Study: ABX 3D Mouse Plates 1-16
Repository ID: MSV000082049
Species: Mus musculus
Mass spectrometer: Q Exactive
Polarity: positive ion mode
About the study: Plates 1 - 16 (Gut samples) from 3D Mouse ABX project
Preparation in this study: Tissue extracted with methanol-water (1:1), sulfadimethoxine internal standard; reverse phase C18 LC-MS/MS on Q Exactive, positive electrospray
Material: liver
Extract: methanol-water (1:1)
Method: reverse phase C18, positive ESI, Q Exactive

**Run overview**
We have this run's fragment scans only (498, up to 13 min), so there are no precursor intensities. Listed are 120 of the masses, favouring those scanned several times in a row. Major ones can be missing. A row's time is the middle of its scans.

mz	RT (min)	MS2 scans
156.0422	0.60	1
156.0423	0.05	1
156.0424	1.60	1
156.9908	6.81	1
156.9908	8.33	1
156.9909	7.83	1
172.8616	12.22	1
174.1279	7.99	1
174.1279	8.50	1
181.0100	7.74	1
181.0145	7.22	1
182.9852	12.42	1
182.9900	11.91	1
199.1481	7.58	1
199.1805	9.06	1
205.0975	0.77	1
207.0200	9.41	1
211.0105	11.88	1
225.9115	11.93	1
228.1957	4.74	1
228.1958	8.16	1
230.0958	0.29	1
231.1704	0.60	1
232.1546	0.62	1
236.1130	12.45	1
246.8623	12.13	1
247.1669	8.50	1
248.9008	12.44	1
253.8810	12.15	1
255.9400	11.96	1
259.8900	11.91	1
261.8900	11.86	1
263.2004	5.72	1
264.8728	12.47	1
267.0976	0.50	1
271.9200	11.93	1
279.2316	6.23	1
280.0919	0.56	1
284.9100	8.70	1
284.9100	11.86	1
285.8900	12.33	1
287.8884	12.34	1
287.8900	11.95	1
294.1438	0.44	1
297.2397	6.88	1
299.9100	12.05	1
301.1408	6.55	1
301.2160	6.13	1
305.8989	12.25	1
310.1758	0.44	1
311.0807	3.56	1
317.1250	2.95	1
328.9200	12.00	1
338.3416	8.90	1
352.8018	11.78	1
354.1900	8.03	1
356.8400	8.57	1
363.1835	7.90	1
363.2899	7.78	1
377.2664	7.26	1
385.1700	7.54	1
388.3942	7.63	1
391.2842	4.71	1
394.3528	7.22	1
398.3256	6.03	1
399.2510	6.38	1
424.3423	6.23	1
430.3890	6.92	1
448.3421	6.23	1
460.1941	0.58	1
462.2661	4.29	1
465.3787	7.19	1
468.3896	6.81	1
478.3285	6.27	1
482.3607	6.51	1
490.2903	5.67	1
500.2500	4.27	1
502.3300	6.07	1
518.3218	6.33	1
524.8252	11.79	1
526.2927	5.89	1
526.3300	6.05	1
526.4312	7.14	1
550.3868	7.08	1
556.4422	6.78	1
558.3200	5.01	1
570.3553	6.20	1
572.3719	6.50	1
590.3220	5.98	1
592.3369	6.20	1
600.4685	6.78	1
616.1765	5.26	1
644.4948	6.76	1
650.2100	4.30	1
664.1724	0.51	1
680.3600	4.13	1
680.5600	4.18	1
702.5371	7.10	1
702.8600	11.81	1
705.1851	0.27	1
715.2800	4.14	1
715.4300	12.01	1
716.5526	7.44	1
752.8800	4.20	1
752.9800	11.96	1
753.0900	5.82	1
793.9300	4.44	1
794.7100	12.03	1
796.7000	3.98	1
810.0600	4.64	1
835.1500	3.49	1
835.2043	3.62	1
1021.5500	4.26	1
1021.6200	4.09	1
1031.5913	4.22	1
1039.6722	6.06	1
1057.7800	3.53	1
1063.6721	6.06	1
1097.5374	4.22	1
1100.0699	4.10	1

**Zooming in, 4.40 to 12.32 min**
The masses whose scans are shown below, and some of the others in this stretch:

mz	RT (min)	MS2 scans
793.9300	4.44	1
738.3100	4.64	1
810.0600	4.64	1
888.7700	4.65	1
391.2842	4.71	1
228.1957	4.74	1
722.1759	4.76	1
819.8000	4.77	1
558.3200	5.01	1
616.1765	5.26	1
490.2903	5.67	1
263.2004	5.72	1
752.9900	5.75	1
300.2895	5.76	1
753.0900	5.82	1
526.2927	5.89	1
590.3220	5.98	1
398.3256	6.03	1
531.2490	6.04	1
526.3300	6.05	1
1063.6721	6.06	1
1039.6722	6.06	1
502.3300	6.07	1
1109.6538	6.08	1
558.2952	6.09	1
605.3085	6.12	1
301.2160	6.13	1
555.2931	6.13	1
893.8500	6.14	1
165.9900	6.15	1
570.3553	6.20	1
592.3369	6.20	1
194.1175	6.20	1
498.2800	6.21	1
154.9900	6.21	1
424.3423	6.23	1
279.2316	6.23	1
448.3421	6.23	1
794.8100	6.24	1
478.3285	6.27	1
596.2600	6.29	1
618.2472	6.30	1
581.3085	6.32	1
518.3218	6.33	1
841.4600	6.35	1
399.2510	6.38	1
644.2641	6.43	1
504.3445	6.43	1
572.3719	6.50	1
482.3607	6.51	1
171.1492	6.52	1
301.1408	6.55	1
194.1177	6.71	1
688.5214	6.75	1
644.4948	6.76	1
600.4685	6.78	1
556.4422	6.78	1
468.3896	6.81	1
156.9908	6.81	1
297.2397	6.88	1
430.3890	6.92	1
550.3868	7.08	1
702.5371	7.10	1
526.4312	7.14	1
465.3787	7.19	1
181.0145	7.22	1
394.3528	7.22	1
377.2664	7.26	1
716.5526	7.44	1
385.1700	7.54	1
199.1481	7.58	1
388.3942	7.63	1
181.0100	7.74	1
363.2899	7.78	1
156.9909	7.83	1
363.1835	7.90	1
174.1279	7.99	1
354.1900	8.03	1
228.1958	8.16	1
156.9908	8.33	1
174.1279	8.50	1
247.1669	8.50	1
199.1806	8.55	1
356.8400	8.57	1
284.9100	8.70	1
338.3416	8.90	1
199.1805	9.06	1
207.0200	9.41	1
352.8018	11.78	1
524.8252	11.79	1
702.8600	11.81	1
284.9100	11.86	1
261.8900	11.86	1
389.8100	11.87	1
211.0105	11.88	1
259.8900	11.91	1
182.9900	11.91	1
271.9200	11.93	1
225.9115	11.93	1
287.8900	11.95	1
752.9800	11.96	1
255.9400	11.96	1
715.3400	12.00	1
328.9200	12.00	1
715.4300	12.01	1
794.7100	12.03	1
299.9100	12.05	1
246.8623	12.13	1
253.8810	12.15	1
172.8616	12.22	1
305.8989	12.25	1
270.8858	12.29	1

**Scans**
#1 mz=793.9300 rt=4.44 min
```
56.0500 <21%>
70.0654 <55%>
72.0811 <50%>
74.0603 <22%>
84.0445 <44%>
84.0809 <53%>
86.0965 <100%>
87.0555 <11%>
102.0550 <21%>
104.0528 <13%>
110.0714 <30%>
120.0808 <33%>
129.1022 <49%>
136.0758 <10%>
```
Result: Low-mass fragments fit 136.0758 C8H10NO+, 129.1022 C6H13N2O+, 120.0808 C8H10N+, 110.0714 C5H8N3+, 102.0550 C4H8NO2+, 87.0555 C3H7N2O+, 86.0965 C5H12N+, 84.0809 C5H10N+, 84.0445 C4H6NO+, 74.0603 C3H8NO+, 72.0811 C4H10N+, 70.0654 C4H8N+, 56.0500 C3H6N+. Possible markers: 120.0808 (phenylalanine immonium), 110.0714 (histidine immonium), 86.0965 (leucine or isoleucine immonium). Formula: undetermined. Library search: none.

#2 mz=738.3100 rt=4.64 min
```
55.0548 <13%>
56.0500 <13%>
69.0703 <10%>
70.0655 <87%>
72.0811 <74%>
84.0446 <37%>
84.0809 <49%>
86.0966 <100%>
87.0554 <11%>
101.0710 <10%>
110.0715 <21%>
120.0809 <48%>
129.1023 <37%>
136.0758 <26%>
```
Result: Low-mass fragments fit 136.0758 C8H10NO+, 129.1023 C6H13N2O+, 120.0809 C8H10N+, 110.0715 C5H8N3+, 101.0710 C4H9N2O+, 87.0554 C3H7N2O+, 86.0966 C5H12N+, 84.0809 C5H10N+, 84.0446 C4H6NO+, 72.0811 C4H10N+, 70.0655 C4H8N+, 69.0703 C5H9+, 56.0500 C3H6N+, 55.0548 C4H7+. Possible markers: 136.0758 (tyrosine immonium), 120.0809 (phenylalanine immonium), 110.0715 (histidine immonium). Formula: undetermined. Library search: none.

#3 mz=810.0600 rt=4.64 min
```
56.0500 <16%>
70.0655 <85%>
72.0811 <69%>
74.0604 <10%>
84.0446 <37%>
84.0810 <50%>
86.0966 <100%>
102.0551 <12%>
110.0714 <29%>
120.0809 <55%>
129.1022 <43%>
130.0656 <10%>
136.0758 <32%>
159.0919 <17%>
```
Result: Low-mass fragments fit 159.0919 C10H11N2+, 136.0758 C8H10NO+, 130.0656 C9H8N+, 129.1022 C6H13N2O+, 120.0809 C8H10N+, 110.0714 C5H8N3+, 102.0551 C4H8NO2+, 86.0966 C5H12N+, 84.0810 C5H10N+, 84.0446 C4H6NO+, 74.0604 C3H8NO+, 72.0811 C4H10N+, 70.0655 C4H8N+, 56.0500 C3H6N+. Possible markers: 159.0919 (tryptophan immonium), 136.0758 (tyrosine immonium), 120.0809 (phenylalanine immonium). Formula: undetermined. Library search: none.

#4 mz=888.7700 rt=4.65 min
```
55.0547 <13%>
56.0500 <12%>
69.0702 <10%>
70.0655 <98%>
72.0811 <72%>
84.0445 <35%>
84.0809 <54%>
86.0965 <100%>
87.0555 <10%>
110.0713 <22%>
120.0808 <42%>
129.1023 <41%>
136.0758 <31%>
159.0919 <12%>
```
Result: Low-mass fragments fit 159.0919 C10H11N2+, 136.0758 C8H10NO+, 129.1023 C6H13N2O+, 120.0808 C8H10N+, 110.0713 C5H8N3+, 87.0555 C3H7N2O+, 86.0965 C5H12N+, 84.0809 C5H10N+, 84.0445 C4H6NO+, 72.0811 C4H10N+, 70.0655 C4H8N+, 69.0702 C5H9+, 56.0500 C3H6N+, 55.0547 C4H7+. Possible markers: 136.0758 (tyrosine immonium), 120.0808 (phenylalanine immonium), 110.0713 (histidine immonium). Formula: undetermined. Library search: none.

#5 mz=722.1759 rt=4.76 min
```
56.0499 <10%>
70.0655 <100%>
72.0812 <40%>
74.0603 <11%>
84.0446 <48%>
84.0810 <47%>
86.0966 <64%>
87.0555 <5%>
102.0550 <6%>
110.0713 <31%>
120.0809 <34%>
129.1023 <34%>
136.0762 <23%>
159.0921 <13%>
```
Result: Low-mass fragments fit 159.0921 C10H11N2+, 136.0762 C8H10NO+, 129.1023 C6H13N2O+, 120.0809 C8H10N+, 110.0713 C5H8N3+, 102.0550 C4H8NO2+, 87.0555 C3H7N2O+, 86.0966 C5H12N+, 84.0810 C5H10N+, 84.0446 C4H6NO+, 74.0603 C3H8NO+, 72.0812 C4H10N+, 70.0655 C4H8N+, 56.0499 C3H6N+. Possible markers: 136.0762 (tyrosine immonium), 120.0809 (phenylalanine immonium), 110.0713 (histidine immonium). Formula: undetermined. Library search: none.

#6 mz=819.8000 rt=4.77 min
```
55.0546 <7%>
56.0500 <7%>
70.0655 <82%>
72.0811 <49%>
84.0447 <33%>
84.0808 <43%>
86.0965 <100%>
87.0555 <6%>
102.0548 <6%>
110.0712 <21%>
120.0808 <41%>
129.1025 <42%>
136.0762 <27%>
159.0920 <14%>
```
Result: Low-mass fragments fit 159.0920 C10H11N2+, 136.0762 C8H10NO+, 129.1025 C6H13N2O+, 120.0808 C8H10N+, 110.0712 C5H8N3+, 102.0548 C4H8NO2+, 87.0555 C3H7N2O+, 86.0965 C5H12N+, 84.0808 C5H10N+, 84.0447 C4H6NO+, 72.0811 C4H10N+, 70.0655 C4H8N+, 56.0500 C3H6N+, 55.0546 C4H7+. Possible markers: 136.0762 (tyrosine immonium), 120.0808 (phenylalanine immonium), 110.0712 (histidine immonium). Formula: undetermined. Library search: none.

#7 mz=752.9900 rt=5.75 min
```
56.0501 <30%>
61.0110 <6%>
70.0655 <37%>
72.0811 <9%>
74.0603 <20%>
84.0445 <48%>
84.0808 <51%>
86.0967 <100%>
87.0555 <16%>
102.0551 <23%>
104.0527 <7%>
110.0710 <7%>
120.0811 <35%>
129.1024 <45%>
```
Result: Low-mass fragments fit 129.1024 C6H13N2O+, 120.0811 C8H10N+, 110.0710 C5H8N3+, 102.0551 C4H8NO2+, 87.0555 C3H7N2O+, 86.0967 C5H12N+, 84.0808 C5H10N+, 84.0445 C4H6NO+, 74.0603 C3H8NO+, 72.0811 C4H10N+, 70.0655 C4H8N+, 56.0501 C3H6N+. Possible markers: 120.0811 (phenylalanine immonium), 86.0967 (leucine or isoleucine immonium), 84.0808 (lysine or pipecolate immonium). Formula: undetermined. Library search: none.

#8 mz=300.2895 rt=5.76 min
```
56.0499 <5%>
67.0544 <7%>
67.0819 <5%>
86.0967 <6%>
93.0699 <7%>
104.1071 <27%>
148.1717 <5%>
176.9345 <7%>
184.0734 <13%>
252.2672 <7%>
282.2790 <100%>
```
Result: A weak lead: SPB 18:1;O2, C18H37NO2, [M+H]+.
Annotated peaks: m/z 56.0499 C3H6N+ | m/z 67.0544 C5H7+ | m/z 86.0967 C5H12N+ | m/z 93.0699 C7H9+ | m/z 104.1071 C5H14NO+ | m/z 282.2790 C18H36NO+ loss of H2O

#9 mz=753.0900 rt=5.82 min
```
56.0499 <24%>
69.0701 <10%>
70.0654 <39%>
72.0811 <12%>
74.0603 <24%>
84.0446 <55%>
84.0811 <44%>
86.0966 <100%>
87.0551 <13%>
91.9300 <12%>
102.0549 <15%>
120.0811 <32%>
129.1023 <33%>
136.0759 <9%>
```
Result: Low-mass fragments fit 136.0759 C8H10NO+, 129.1023 C6H13N2O+, 120.0811 C8H10N+, 102.0549 C4H8NO2+, 87.0551 C3H7N2O+, 86.0966 C5H12N+, 84.0811 C5H10N+, 84.0446 C4H6NO+, 74.0603 C3H8NO+, 72.0811 C4H10N+, 70.0654 C4H8N+, 69.0701 C5H9+, 56.0499 C3H6N+. Possible markers: 120.0811 (phenylalanine immonium), 86.0966 (leucine or isoleucine immonium), 84.0811 (lysine or pipecolate immonium). Candidate ion formulas, none certain: C29H25N2O22+, score 0.10. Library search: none.

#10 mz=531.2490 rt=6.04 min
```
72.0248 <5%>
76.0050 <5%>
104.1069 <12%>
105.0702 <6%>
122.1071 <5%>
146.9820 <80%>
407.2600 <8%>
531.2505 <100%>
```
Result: Best ion formula, uncertain: C27H41NaO7P+. Another ion of the same compound would help confirm this.
Annotated peaks: m/z 105.0702 C8H9+ | m/z 146.9820 C2H5NaO4P+ | m/z 531.2505 precursor

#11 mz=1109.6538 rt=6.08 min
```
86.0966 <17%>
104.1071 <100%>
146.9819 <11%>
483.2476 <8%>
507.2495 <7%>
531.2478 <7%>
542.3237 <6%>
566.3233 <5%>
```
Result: Best ion formula, uncertain: C56H100N2NaO14P2+.
Annotated peaks: m/z 86.0966 C5H12N+ | m/z 104.1071 C5H14NO+ | m/z 146.9819 C2H5NaO4P+

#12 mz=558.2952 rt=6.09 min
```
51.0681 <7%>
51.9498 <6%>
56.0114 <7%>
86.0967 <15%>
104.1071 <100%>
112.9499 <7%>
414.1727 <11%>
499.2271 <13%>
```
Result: Low-mass fragments fit 104.1071 C5H14NO+, 86.0967 C5H12N+. Possible markers: 104.1071 (choline). Formula: undetermined. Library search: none.

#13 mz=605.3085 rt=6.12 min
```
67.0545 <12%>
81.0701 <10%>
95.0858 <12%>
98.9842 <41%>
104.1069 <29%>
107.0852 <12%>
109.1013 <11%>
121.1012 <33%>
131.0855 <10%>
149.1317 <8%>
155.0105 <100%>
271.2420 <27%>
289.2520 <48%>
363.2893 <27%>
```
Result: Best ion formula, uncertain: C29H50O11P+.
Annotated peaks: m/z 67.0545 C5H7+ | m/z 81.0701 C6H9+ | m/z 95.0858 C7H11+ | m/z 98.9842 H4O4P+ | m/z 107.0852 C8H11+ | m/z 109.1013 C8H13+ | m/z 121.1012 C9H13+ | m/z 131.0855 C10H11+ | m/z 149.1317 C11H17+ | m/z 155.0105 C3H8O5P+ | m/z 271.2420 C20H31+ | m/z 289.2520 C20H33O+ | m/z 363.2893 C23H39O3+

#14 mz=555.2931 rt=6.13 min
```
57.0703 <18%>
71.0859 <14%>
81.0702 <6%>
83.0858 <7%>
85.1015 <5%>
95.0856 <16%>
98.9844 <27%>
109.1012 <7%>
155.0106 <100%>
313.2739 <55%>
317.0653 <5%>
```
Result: Probably LPI 16:0, C25H49O12P, as [M+H-H2O]+.
Annotated peaks: m/z 57.0703 C4H9+ | m/z 71.0859 C5H11+ | m/z 81.0702 C6H9+ | m/z 83.0858 C6H11+ | m/z 85.1015 C6H13+ | m/z 95.0856 C7H11+ | m/z 98.9844 H4O4P+ | m/z 109.1012 C8H13+ | m/z 155.0106 C3H8O5P+ | m/z 313.2739 C19H37O3+

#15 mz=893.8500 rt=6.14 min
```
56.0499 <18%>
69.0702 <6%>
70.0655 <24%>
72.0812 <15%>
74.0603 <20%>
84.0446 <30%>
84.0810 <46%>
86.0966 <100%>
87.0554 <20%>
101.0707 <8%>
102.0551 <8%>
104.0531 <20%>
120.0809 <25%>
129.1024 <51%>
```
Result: Low-mass fragments fit 129.1024 C6H13N2O+, 120.0809 C8H10N+, 102.0551 C4H8NO2+, 101.0707 C4H9N2O+, 87.0554 C3H7N2O+, 86.0966 C5H12N+, 84.0810 C5H10N+, 84.0446 C4H6NO+, 74.0603 C3H8NO+, 72.0812 C4H10N+, 70.0655 C4H8N+, 69.0702 C5H9+, 56.0499 C3H6N+. Possible markers: 120.0809 (phenylalanine immonium), 86.0966 (leucine or isoleucine immonium), 84.0810 (lysine or pipecolate immonium). Formula: undetermined. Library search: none.

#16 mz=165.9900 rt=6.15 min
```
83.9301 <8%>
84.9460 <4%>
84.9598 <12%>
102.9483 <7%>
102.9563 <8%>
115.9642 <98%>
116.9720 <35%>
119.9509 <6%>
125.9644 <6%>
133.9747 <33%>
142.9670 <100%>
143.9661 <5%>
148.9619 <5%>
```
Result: Likely inorganic or metal-containing ion.

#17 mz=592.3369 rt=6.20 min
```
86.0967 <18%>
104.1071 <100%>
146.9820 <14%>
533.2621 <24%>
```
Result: A weak lead: LPC 22:5, C30H52NO7P, [M+Na]+.
Annotated peaks: m/z 86.0967 C5H12N+ | m/z 104.1071 C5H14NO+ | m/z 146.9820 C2H5NaO4P+

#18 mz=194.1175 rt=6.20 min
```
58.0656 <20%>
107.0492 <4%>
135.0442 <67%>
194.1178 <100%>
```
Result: Tentatively (4-carboxyphenyl)methyl-trimethylazanium, C[N+](C)(C)Cc1ccc(C(=O)O)cc1 (C11H16NO2, [M]+).
Annotated peaks: m/z 58.0656 C3H8N+ | m/z 107.0492 C7H7O+ loss of C4H9NO | m/z 135.0442 C8H7O2+ loss of C3H9N | m/z 194.1178 precursor
Ranked candidates for C11H16NO2 [M]+: (4-carboxyphenyl)methyl-trimethylazanium, C[N+](C)(C)Cc1ccc(C(=O)O)cc1 58% | (3-carboxyphenyl)methyl-trimethylazanium, C[N+](C)(C)Cc1cccc(C(=O)O)c1 6% | other 36%

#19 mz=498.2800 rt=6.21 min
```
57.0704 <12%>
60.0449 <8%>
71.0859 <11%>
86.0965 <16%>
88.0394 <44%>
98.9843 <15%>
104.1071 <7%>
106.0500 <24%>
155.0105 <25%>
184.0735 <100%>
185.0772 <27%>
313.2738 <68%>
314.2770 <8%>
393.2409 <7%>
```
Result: Low-mass fragments fit 106.0500 C3H8NO3+, 104.1071 C5H14NO+, 88.0394 C3H6NO2+, 86.0965 C5H12N+, 71.0859 C5H11+, 60.0449 C2H6NO+, 57.0704 C4H9+. Formula: undetermined. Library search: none.

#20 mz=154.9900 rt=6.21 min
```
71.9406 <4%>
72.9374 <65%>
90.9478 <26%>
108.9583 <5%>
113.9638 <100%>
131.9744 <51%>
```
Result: Likely inorganic or metal-containing ion.

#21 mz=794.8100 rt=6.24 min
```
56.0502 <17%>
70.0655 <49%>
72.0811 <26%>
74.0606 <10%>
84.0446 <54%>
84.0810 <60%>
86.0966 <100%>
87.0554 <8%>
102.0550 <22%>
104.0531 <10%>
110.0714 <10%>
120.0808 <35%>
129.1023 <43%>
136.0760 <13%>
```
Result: Low-mass fragments fit 136.0760 C8H10NO+, 129.1023 C6H13N2O+, 120.0808 C8H10N+, 110.0714 C5H8N3+, 102.0550 C4H8NO2+, 87.0554 C3H7N2O+, 86.0966 C5H12N+, 84.0810 C5H10N+, 84.0446 C4H6NO+, 74.0606 C3H8NO+, 72.0811 C4H10N+, 70.0655 C4H8N+. Possible markers: 120.0808 (phenylalanine immonium), 86.0966 (leucine or isoleucine immonium), 84.0810 (lysine or pipecolate immonium). Formula: undetermined. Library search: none.

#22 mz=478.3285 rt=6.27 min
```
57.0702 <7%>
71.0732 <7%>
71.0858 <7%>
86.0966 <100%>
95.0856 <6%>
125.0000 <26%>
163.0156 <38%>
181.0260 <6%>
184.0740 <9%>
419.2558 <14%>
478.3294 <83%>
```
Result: Probably LPC 16:0, C24H50NO7P, as [M+H-H2O]+.
Annotated peaks: m/z 57.0702 C4H9+ | m/z 71.0858 C5H11+ | m/z 86.0966 C5H12N+ | m/z 95.0856 C7H11+ | m/z 125.0000 C2H6O4P+ | m/z 163.0156 C5H8O4P+ | m/z 181.0260 C5H10O5P+ | m/z 184.0740 C5H15NO4P+ | m/z 419.2558 C21H40O6P+ loss of C3H9N | m/z 478.3294 precursor

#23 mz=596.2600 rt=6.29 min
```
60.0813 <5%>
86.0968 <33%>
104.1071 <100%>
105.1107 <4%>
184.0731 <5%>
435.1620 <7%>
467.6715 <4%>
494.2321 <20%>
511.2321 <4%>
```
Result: Low-mass fragments fit 104.1071 C5H14NO+, 86.0968 C5H12N+. Possible markers: 104.1071 (choline). Formula: undetermined. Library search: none.

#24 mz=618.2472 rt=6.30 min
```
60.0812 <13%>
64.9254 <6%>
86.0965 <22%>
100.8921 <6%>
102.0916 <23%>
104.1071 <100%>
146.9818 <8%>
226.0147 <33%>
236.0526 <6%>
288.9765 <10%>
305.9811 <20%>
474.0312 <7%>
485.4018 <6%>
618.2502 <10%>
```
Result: Low-mass fragments fit 104.1071 C5H14NO+, 102.0916 C5H12NO+, 86.0965 C5H12N+, 60.0812 C3H10N+. Possible markers: 104.1071 (choline), 86.0965 (leucine or isoleucine immonium). Formula: undetermined. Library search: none.

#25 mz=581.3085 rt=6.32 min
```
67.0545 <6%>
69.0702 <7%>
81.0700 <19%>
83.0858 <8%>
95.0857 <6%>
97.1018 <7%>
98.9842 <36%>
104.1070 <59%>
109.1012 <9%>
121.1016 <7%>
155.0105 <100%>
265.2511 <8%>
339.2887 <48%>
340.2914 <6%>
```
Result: A weak lead: LPI 18:1, C27H51O12P, [M+H-H2O]+.
Annotated peaks: m/z 67.0545 C5H7+ | m/z 69.0702 C5H9+ | m/z 81.0700 C6H9+ | m/z 83.0858 C6H11+ | m/z 95.0857 C7H11+ | m/z 97.1018 C7H13+ | m/z 98.9842 H4O4P+ | m/z 109.1012 C8H13+ | m/z 121.1016 C9H13+ | m/z 155.0105 C3H8O5P+ | m/z 339.2887 C21H39O3+

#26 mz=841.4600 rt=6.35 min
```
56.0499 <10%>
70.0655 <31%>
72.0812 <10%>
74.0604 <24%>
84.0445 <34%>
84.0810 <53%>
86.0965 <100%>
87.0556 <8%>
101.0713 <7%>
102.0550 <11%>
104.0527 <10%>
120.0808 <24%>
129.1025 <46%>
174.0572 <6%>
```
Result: Low-mass fragments fit 129.1025 C6H13N2O+, 120.0808 C8H10N+, 102.0550 C4H8NO2+, 101.0713 C4H9N2O+, 87.0556 C3H7N2O+, 86.0965 C5H12N+, 84.0810 C5H10N+, 84.0445 C4H6NO+, 74.0604 C3H8NO+, 72.0812 C4H10N+, 70.0655 C4H8N+, 56.0499 C3H6N+. Possible markers: 120.0808 (phenylalanine immonium), 86.0965 (leucine or isoleucine immonium), 84.0810 (lysine or pipecolate immonium). Formula: undetermined. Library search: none.

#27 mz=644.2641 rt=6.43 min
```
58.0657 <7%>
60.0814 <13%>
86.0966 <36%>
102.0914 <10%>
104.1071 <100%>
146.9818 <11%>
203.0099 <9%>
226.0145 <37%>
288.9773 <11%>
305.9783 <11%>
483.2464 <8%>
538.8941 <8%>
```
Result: Low-mass fragments fit 104.1071 C5H14NO+, 102.0914 C5H12NO+, 86.0966 C5H12N+, 60.0814 C3H10N+. Possible markers: 104.1071 (choline), 86.0966 (leucine or isoleucine immonium). Candidate ion formulas, none certain: C32H42N3O9S+, score 0.09. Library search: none.

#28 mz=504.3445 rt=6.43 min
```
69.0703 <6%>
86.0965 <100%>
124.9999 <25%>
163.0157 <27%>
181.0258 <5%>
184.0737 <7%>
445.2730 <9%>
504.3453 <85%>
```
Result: Best ion formula, uncertain: C26H51NO6P+. Class: Glycerophospholipids.
Annotated peaks: m/z 69.0703 C5H9+ | m/z 86.0965 C5H12N+ | m/z 124.9999 C2H6O4P+ | m/z 163.0157 C5H8O4P+ | m/z 181.0258 C5H10O5P+ | m/z 184.0737 C5H15NO4P+ | m/z 445.2730 C23H42O6P+ loss of C3H9N | m/z 504.3453 precursor

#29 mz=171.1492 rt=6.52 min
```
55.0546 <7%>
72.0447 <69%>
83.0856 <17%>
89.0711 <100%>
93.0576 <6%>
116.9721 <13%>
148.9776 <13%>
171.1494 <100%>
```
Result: Tentatively 3-Cyclohexyl-1,1-dimethylurea, CN(C)C(=O)NC1CCCCC1 (C9H18N2O, [M+H]+).
Annotated peaks: m/z 55.0546 C4H7+ | m/z 72.0447 C3H6NO+ loss of C6H13N | m/z 83.0856 C6H11+ loss of C3H8N2O | m/z 89.0711 C3H9N2O+ loss of C6H10 | m/z 171.1494 precursor
Ranked candidates for C9H18N2O [M+H]+: 3-Cyclohexyl-1,1-dimethylurea, CN(C)C(=O)NC1CCCCC1 59% | other 41%

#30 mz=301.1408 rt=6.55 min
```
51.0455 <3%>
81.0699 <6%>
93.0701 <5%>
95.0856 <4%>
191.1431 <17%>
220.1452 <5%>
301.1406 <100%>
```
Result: Best ion formula, uncertain: C16H22NaO4+. A better scan would help confirm this.
Annotated peaks: m/z 81.0699 C6H9+ | m/z 93.0701 C7H9+ | m/z 95.0856 C7H11+ | m/z 191.1431 C13H19O+ | m/z 220.1452 C14H20O2+• | m/z 301.1406 precursor

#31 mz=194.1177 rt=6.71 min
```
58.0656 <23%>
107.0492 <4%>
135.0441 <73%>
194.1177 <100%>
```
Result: Tentatively (4-carboxyphenyl)methyl-trimethylazanium, C[N+](C)(C)Cc1ccc(C(=O)O)cc1 (C11H16NO2, [M]+).
Annotated peaks: m/z 58.0656 C3H8N+ | m/z 107.0492 C7H7O+ loss of C4H9NO | m/z 135.0441 C8H7O2+ loss of C3H9N | m/z 194.1177 precursor
Ranked candidates for C11H16NO2 [M]+: (4-carboxyphenyl)methyl-trimethylazanium, C[N+](C)(C)Cc1ccc(C(=O)O)cc1 58% | (3-carboxyphenyl)methyl-trimethylazanium, C[N+](C)(C)Cc1cccc(C(=O)O)c1 6% | other 36%

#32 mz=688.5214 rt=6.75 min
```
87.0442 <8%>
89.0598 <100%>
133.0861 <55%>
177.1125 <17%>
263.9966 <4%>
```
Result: Likely formula C34H70O12 ([M+NH4]+, ion C34H74NO12+). Class: Organooxygen compounds.
Annotated peaks: m/z 87.0442 C4H7O2+ | m/z 89.0598 C4H9O2+ | m/z 133.0861 C6H13O3+ | m/z 177.1125 C8H17O4+
Ranked candidates for C34H70O12 [M+NH4]+: CCCCCCCCCCCCOCCOCCOCCOCCOCCOCCOCCOCCOCCOCCOCCO 36% | CCCCCCCCCCC(C)OCCOCCOCCOCCOCCOCCOCCOCCOCCOCCOCCO (in silico) 4% | other 60%

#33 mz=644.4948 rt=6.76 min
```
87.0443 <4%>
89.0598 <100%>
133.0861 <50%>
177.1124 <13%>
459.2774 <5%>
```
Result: Likely formula C32H66O11 ([M+NH4]+, ion C32H70NO11+). Class: Organooxygen compounds.
Annotated peaks: m/z 87.0443 C4H7O2+ | m/z 89.0598 C4H9O2+ | m/z 133.0861 C6H13O3+ | m/z 177.1124 C8H17O4+
Ranked candidates for C32H66O11 [M+NH4]+: CCCCCCCCCCCCOCCOCCOCCOCCOCCOCCOCCOCCOCCOCCO 37% | CC(C)CC(C)CC(CC(C)C)OCCOCCOCCOCCOCCOCCOCCOCCOCCOCCO 6% | CCCCCCCCCCC(C)OCCOCCOCCOCCOCCOCCOCCOCCOCCOCCO (in silico) 4% | other 53%

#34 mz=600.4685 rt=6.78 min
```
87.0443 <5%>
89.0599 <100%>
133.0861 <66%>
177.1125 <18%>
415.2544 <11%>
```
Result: [M+NH4]+ of C30H62O10; probably Polidocanol, CCCCCCCCCCCCOCCOCCOCCOCCOCCOCCOCCOCCOCCO or a near isomer. Class: Organooxygen compounds.
Annotated peaks: m/z 87.0443 C4H7O2+ | m/z 89.0599 C4H9O2+ | m/z 133.0861 C6H13O3+ | m/z 177.1125 C8H17O4+ | m/z 415.2544 C18H39O10+

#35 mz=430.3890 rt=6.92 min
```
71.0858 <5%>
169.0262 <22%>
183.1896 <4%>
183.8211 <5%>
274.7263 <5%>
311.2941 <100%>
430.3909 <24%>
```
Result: Best ion formula, uncertain: C25H52NO4+.
Annotated peaks: m/z 71.0858 C5H11+ | m/z 311.2941 C20H39O2+ | m/z 430.3909 precursor

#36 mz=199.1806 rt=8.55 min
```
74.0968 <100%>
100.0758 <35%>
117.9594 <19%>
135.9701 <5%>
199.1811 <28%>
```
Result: Likely formula C11H22N2O ([M+H]+, ion C11H23N2O+). Class: Organic carbonic acids and derivatives.
Annotated peaks: m/z 74.0968 C4H12N+ | m/z 100.0758 C5H10NO+ loss of C6H13N | m/z 199.1811 precursor
Ranked candidates for C11H22N2O [M+H]+: 3-cyclohexyl-1,1-diethylurea, CCN(CC)C(=O)NC1CCCCC1 49% | other 51%

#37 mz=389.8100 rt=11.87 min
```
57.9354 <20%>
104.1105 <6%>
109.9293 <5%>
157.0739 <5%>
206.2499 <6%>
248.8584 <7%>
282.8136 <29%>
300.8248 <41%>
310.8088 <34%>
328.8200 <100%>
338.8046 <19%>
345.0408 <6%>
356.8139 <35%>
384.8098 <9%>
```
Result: Likely inorganic or metal-containing ion.

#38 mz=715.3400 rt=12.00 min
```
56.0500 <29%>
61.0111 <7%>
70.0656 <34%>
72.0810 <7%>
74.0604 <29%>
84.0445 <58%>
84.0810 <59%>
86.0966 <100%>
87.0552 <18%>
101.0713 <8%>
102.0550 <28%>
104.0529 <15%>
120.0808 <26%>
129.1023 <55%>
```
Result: Low-mass fragments fit 129.1023 C6H13N2O+, 120.0808 C8H10N+, 102.0550 C4H8NO2+, 101.0713 C4H9N2O+, 87.0552 C3H7N2O+, 86.0966 C5H12N+, 84.0810 C5H10N+, 84.0445 C4H6NO+, 74.0604 C3H8NO+, 72.0810 C4H10N+, 70.0656 C4H8N+, 56.0500 C3H6N+. Possible markers: 120.0808 (phenylalanine immonium), 86.0966 (leucine or isoleucine immonium), 84.0810 (lysine or pipecolate immonium). Formula: undetermined. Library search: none.

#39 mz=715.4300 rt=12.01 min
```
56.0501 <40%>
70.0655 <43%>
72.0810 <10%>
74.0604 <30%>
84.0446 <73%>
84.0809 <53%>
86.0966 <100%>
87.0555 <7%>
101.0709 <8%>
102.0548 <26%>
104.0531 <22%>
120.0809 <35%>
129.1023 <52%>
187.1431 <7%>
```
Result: Low-mass fragments fit 129.1023 C6H13N2O+, 120.0809 C8H10N+, 102.0548 C4H8NO2+, 101.0709 C4H9N2O+, 87.0555 C3H7N2O+, 86.0966 C5H12N+, 84.0809 C5H10N+, 84.0446 C4H6NO+, 74.0604 C3H8NO+, 72.0810 C4H10N+, 70.0655 C4H8N+, 56.0501 C3H6N+. Possible markers: 120.0809 (phenylalanine immonium), 86.0966 (leucine or isoleucine immonium), 84.0809 (lysine or pipecolate immonium). Formula: undetermined. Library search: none.

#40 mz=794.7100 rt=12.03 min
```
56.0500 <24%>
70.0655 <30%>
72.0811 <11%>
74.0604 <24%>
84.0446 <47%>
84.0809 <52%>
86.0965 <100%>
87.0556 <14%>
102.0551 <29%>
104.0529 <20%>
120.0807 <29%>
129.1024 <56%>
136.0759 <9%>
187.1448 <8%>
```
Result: Low-mass fragments fit 136.0759 C8H10NO+, 129.1024 C6H13N2O+, 120.0807 C8H10N+, 102.0551 C4H8NO2+, 87.0556 C3H7N2O+, 86.0965 C5H12N+, 84.0809 C5H10N+, 84.0446 C4H6NO+, 74.0604 C3H8NO+, 72.0811 C4H10N+, 70.0655 C4H8N+, 56.0500 C3H6N+. Possible markers: 120.0807 (phenylalanine immonium), 86.0965 (leucine or isoleucine immonium), 84.0809 (lysine or pipecolate immonium). Formula: undetermined. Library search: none.

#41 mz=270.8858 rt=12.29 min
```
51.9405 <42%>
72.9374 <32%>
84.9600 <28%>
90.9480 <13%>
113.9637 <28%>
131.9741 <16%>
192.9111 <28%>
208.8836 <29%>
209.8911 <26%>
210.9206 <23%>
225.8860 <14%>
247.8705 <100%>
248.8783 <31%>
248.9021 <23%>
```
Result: Likely inorganic or metal-containing ion.

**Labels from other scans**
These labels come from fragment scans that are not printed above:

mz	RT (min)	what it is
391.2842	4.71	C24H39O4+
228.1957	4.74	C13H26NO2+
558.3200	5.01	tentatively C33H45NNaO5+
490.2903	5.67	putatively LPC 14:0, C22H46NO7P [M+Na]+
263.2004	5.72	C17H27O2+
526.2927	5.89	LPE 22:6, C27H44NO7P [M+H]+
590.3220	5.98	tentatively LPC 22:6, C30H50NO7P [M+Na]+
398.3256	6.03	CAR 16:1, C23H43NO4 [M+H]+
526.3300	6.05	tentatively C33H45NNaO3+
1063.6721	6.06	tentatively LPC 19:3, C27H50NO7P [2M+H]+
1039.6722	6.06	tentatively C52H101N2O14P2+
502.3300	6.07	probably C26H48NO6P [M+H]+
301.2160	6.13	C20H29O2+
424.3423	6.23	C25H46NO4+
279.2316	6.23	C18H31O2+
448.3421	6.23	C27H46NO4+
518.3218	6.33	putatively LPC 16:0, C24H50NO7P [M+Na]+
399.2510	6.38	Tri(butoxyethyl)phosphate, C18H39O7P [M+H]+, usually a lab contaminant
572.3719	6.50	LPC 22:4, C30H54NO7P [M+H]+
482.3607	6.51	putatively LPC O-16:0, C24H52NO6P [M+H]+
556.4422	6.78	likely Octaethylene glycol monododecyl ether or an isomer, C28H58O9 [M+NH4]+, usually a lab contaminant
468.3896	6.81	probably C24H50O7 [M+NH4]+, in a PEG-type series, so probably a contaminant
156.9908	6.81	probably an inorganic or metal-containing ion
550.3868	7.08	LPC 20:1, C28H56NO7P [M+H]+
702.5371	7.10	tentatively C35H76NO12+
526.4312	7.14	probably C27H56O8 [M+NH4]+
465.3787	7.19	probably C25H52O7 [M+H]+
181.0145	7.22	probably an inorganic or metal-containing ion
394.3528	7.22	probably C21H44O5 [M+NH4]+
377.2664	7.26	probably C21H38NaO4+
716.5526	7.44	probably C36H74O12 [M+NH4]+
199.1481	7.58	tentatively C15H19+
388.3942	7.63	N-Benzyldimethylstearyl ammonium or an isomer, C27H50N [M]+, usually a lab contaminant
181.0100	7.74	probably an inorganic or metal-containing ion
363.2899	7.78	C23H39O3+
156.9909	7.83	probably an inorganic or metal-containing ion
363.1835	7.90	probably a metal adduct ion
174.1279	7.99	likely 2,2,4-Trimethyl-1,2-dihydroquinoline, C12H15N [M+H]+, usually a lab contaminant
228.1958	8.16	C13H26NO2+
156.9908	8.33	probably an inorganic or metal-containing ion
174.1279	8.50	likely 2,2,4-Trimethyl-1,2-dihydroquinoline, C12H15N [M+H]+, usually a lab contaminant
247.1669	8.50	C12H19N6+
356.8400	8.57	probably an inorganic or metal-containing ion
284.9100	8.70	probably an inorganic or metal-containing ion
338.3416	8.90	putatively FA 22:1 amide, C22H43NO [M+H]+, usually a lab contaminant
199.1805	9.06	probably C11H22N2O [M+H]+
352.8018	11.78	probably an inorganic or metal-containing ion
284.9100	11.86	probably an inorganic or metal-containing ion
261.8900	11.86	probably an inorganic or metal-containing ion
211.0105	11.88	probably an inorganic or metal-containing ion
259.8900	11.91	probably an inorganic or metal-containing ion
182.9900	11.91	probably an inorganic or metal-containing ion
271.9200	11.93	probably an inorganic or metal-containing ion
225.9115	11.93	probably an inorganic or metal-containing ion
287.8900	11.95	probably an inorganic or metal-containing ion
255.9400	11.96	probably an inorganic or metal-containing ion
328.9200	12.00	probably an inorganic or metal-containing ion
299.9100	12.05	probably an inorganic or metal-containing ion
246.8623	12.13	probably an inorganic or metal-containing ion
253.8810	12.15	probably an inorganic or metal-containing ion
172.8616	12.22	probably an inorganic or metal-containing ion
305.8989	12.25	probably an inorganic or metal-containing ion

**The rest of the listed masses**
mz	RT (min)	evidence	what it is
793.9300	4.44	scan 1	unknown
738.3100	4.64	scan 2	unknown
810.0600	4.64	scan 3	unknown
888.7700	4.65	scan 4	unknown
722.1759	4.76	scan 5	unknown
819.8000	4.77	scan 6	unknown
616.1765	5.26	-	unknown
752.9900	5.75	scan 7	unknown
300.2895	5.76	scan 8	tentatively SPB 18:1;O2, C18H37NO2 [M+H]+
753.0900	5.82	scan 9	unknown
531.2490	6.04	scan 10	tentatively C27H41NaO7P+
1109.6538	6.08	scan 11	tentatively C56H100N2NaO14P2+
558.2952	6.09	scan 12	unknown
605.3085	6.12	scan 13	tentatively C29H50O11P+
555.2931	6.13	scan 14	likely LPI 16:0, C25H49O12P [M+H-H2O]+
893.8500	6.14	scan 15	unknown
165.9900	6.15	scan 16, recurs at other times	probably an inorganic or metal-containing ion (perhaps background, or a peak's tail)
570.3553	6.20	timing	probably [M+H]+ of the molecule that gives 592.3369 (tentatively LPC 22:5)
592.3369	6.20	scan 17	tentatively LPC 22:5, C30H52NO7P [M+Na]+
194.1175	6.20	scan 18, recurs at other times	tentatively (4-carboxyphenyl)methyl-trimethylazanium, C11H16NO2 [M]+, usually a lab contaminant (perhaps background, or a peak's tail)
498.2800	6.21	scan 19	unknown
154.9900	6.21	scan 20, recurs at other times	probably an inorganic or metal-containing ion (perhaps background, or a peak's tail)
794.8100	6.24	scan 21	unknown
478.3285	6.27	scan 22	likely LPC 16:0, C24H50NO7P [M+H-H2O]+
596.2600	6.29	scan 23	unknown
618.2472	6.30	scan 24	unknown
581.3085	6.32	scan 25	tentatively LPI 18:1, C27H51O12P [M+H-H2O]+
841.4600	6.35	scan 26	unknown
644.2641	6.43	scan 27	unknown
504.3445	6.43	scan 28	tentatively C26H51NO6P+
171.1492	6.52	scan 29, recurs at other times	tentatively 3-Cyclohexyl-1,1-dimethylurea, C9H18N2O [M+H]+ (perhaps background, or a peak's tail)
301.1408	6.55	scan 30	tentatively C16H22NaO4+
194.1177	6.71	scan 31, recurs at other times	tentatively (4-carboxyphenyl)methyl-trimethylazanium, C11H16NO2 [M]+, usually a lab contaminant (perhaps background, or a peak's tail)
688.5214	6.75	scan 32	probably C34H70O12 [M+NH4]+, in a PEG-type series, so probably a contaminant
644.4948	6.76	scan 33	probably C32H66O11 [M+NH4]+, in a PEG-type series, so probably a contaminant
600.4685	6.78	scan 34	likely Polidocanol or an isomer, C30H62O10 [M+NH4]+, usually a lab contaminant
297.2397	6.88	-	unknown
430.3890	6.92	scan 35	tentatively C25H52NO4+
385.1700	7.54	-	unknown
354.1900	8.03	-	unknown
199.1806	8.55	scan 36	probably C11H22N2O [M+H]+
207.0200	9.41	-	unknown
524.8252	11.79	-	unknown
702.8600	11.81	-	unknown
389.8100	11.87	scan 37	probably an inorganic or metal-containing ion
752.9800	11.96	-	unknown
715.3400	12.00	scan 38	unknown
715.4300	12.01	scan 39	unknown
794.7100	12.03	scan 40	unknown
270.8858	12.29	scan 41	probably an inorganic or metal-containing ion

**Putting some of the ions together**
- At 6.20 min, 2 masses probably come from one molecule, tentatively LPC 22:5 (C30H52NO7P): 592.3369 [M+Na]+ and 570.3553 [M+H]+.